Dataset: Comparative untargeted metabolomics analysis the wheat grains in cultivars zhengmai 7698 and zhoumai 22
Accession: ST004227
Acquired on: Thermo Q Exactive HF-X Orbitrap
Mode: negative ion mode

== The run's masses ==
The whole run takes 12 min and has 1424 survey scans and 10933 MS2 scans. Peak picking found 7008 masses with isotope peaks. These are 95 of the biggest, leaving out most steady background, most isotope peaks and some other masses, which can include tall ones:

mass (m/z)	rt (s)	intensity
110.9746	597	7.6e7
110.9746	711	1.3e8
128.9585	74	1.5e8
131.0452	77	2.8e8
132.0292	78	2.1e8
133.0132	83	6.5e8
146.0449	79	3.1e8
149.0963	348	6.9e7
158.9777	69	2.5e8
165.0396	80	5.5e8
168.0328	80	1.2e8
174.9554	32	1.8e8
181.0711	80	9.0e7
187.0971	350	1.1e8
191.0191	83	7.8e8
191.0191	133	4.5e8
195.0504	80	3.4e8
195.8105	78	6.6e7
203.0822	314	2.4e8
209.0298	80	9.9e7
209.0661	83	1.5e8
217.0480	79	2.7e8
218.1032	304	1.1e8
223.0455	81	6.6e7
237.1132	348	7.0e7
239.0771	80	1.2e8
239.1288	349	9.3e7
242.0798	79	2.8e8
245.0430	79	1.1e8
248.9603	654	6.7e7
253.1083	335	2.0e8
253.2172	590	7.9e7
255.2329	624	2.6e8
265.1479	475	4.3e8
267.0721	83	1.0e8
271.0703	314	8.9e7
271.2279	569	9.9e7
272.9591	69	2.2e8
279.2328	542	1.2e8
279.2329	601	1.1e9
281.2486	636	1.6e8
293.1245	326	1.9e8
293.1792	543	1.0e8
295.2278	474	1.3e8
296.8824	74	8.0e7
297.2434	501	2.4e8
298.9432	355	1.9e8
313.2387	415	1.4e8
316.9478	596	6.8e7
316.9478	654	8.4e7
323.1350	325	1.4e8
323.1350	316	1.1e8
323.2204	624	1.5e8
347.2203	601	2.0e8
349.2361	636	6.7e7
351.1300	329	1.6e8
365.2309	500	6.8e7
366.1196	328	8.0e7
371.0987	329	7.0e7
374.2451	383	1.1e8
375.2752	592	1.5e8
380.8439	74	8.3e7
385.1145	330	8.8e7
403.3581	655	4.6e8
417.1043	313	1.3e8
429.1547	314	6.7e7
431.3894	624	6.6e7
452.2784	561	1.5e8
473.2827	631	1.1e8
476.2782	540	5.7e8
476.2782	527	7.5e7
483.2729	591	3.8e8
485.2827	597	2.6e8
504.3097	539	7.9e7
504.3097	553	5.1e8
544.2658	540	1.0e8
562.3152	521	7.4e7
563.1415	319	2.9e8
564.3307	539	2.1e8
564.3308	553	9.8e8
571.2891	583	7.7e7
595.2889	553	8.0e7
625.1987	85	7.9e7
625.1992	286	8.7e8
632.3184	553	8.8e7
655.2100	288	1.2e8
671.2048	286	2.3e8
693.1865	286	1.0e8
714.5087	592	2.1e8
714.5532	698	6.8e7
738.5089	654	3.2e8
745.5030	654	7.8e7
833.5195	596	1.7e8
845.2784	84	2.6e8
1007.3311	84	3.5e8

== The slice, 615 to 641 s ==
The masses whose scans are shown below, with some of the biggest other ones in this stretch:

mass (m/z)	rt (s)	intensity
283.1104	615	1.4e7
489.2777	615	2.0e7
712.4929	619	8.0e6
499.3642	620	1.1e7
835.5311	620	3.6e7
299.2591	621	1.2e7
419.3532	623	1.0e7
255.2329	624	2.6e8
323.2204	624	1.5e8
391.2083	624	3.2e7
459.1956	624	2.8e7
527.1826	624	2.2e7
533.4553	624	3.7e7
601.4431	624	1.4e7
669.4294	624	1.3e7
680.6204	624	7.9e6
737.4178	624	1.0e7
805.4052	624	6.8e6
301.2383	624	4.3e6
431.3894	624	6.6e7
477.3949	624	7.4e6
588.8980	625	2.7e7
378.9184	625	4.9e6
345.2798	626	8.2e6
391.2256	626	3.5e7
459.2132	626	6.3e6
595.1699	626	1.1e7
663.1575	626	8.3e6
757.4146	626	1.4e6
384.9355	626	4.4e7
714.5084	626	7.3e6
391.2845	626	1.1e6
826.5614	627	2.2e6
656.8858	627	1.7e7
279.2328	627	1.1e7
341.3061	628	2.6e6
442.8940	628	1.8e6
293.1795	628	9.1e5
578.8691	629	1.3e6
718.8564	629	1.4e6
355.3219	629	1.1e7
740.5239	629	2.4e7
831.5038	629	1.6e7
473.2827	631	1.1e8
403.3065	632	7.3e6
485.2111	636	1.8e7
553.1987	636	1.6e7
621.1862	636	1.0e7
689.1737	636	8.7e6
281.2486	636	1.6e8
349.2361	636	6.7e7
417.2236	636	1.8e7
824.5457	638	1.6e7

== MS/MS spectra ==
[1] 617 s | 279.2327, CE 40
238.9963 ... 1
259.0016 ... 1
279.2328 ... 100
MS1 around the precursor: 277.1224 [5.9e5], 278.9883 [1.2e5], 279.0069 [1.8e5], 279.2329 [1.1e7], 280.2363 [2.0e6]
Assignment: Tentative composition C18H31O2-. This scan alone may not settle the call.

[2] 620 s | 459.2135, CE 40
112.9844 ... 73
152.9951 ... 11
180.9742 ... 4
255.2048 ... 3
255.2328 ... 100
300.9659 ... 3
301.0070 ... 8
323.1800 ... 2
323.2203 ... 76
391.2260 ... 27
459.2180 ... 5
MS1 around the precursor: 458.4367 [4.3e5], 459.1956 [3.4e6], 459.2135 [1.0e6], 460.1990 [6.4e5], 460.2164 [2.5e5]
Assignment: Tentative composition C20H37NaO8P-. This ion alone may not settle the call. The spectrum may be mixed.
Peak formulas, by exact mass: 112.9844 C2H2NaO4-; 323.2203 C19H31O4-

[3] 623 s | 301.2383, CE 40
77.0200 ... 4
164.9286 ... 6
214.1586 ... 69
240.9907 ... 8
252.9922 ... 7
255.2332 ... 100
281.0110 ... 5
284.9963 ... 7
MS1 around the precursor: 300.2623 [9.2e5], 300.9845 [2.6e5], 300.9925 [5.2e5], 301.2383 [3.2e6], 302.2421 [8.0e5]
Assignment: Composition C17H33O4-; not identified further.

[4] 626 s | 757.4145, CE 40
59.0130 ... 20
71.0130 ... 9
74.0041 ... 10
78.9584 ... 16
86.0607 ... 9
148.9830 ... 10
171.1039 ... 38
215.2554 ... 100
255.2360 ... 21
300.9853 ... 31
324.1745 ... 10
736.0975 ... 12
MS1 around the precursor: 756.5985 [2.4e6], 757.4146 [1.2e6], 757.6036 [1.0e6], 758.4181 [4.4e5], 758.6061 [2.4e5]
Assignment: No confident formula. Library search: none.

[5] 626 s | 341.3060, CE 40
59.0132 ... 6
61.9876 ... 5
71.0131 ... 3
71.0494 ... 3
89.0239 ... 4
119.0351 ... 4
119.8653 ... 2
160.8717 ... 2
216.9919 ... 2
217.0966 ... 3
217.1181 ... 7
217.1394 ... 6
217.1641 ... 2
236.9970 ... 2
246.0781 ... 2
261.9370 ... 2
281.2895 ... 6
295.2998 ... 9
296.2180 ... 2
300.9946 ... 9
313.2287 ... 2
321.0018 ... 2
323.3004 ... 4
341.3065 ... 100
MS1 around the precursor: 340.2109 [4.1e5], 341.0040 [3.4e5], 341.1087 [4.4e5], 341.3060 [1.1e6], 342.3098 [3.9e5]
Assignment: Mass differences fit CH2O2 to 295.2998. No confident formula. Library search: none.

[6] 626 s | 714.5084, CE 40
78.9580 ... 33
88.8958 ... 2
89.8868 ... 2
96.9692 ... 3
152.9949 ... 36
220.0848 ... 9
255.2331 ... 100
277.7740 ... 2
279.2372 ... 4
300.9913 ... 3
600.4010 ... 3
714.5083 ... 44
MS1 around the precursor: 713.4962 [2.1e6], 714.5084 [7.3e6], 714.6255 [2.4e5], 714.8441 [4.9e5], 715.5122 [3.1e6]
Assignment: Composition C39H73NO8P-; not identified further.

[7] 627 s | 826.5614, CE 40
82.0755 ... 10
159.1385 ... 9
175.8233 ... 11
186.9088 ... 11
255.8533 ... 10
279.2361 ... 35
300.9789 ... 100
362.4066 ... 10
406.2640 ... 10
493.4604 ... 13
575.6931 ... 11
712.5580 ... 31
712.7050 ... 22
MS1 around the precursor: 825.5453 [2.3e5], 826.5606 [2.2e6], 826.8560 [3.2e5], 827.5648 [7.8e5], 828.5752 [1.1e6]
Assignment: Tentative composition C45H81NO10P-.

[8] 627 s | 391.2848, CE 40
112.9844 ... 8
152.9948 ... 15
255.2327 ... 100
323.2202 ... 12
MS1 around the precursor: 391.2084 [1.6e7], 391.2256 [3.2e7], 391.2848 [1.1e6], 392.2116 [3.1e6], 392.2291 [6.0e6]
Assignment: Composition C24H39O4-; not identified further. This ion alone may not settle the call. The spectrum may be mixed.

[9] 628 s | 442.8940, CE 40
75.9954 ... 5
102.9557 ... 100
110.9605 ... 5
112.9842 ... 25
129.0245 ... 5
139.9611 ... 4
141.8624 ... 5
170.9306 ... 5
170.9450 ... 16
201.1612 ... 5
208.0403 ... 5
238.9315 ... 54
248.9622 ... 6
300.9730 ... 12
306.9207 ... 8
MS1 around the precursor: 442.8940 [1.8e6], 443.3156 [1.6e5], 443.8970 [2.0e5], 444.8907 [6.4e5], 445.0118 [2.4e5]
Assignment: Likely inorganic or metal-containing ion.

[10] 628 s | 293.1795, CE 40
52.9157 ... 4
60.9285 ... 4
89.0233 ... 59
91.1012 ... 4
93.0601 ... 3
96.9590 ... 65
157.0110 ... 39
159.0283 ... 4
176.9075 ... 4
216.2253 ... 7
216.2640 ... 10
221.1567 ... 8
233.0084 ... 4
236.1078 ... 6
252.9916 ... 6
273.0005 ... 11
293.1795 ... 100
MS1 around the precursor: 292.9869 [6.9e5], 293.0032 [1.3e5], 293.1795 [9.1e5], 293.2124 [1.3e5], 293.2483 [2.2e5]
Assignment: Ranked ion formulas (unconfirmed): C14H29O4S-, score 0.65. The first would be C14H30O4S as [M-H]-. Assuming C14H29O4S-: peaks explained: 221.1567 C11H25O2S-, 96.9590 HO4S-, 89.0233 C3H5O3-. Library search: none. The spectrum may be mixed.

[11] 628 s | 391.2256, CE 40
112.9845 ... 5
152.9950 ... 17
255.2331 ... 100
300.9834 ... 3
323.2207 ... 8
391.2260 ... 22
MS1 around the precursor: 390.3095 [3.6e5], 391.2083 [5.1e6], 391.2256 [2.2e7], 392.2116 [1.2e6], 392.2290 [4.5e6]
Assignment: Tentative composition C19H36O6P-. This ion alone may not settle the call.

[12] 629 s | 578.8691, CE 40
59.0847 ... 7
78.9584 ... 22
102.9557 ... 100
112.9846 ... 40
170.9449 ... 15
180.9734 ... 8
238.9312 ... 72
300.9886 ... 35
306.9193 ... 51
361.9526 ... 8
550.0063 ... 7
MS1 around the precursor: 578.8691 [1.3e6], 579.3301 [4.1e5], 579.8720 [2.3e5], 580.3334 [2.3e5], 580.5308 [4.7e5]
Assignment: Likely inorganic or metal-containing ion.

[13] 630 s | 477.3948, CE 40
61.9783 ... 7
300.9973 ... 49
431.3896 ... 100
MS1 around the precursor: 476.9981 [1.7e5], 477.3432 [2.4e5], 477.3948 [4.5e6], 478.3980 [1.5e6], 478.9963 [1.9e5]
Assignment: Composition C30H53O4-; not identified further. This ion alone may not settle the call.

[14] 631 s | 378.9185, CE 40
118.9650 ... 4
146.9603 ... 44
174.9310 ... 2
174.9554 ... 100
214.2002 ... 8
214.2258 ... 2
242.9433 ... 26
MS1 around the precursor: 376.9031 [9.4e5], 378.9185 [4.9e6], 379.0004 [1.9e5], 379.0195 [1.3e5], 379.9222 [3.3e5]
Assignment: Likely inorganic or metal-containing ion.

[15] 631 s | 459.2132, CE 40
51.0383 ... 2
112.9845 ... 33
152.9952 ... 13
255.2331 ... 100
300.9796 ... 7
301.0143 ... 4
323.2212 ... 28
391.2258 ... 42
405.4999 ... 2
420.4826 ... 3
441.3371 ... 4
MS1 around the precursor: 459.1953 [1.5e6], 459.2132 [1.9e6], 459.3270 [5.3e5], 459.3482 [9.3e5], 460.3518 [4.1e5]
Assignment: Tentative composition C20H37NaO8P-. This ion alone may not settle the call. The spectrum may be mixed.

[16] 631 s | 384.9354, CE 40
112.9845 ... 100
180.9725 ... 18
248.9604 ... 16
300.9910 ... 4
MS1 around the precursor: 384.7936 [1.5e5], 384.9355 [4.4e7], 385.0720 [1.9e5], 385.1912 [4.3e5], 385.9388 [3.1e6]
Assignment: Reads as salt cluster ion (C6O6F9Na2-).

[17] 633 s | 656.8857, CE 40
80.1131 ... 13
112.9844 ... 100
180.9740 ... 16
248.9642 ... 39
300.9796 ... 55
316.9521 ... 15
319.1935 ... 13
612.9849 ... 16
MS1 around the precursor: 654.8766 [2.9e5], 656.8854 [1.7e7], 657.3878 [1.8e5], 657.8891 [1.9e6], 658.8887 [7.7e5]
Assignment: Likely inorganic or metal-containing ion.

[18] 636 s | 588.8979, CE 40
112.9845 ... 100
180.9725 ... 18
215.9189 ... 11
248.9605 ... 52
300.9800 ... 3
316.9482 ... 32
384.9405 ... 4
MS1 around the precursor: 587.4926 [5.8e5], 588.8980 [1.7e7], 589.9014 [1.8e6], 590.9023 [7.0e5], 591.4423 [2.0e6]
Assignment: Likely inorganic or metal-containing ion.

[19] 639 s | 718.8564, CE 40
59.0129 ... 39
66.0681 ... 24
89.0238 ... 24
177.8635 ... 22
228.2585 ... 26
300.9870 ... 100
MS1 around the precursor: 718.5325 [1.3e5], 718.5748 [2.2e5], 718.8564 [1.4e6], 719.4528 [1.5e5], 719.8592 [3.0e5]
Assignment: No confident formula. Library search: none.

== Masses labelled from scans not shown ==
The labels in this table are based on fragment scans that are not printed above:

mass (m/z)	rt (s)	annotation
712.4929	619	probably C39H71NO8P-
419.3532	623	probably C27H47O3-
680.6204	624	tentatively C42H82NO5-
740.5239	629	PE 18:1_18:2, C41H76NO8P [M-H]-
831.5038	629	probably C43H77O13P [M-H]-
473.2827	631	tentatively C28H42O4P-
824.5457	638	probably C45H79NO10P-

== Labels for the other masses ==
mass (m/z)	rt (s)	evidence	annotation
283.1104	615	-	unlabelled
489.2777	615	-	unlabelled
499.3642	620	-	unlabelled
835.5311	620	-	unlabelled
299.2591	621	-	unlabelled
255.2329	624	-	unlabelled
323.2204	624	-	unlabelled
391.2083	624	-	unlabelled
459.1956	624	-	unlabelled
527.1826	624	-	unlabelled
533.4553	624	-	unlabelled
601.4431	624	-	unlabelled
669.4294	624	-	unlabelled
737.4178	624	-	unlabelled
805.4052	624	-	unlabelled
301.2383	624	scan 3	probably C17H33O4-
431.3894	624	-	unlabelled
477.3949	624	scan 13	probably C30H53O4-
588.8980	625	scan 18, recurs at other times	probably an inorganic or metal-containing ion (perhaps background, or a peak's tail)
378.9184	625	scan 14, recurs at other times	probably an inorganic or metal-containing ion (perhaps background, or a peak's tail)
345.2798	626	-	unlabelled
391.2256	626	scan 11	tentatively C19H36O6P-
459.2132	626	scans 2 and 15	tentatively C20H37NaO8P- (the spectrum may be mixed)
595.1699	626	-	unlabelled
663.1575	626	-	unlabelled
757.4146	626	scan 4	unlabelled
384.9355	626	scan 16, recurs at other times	probably a salt cluster ion (perhaps background, or a peak's tail)
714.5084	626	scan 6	probably C39H73NO8P-
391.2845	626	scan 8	probably C24H39O4- (the spectrum may be mixed)
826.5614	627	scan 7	tentatively C45H81NO10P-
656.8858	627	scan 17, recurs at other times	probably an inorganic or metal-containing ion (perhaps background, or a peak's tail)
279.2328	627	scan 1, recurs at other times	tentatively C18H31O2- (perhaps background, or a peak's tail)
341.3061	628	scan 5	unlabelled
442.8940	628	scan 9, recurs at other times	probably an inorganic or metal-containing ion (perhaps background, or a peak's tail)
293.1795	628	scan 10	unlabelled
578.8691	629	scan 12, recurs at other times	probably an inorganic or metal-containing ion (perhaps background, or a peak's tail)
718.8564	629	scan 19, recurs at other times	unlabelled (perhaps background, or a peak's tail)
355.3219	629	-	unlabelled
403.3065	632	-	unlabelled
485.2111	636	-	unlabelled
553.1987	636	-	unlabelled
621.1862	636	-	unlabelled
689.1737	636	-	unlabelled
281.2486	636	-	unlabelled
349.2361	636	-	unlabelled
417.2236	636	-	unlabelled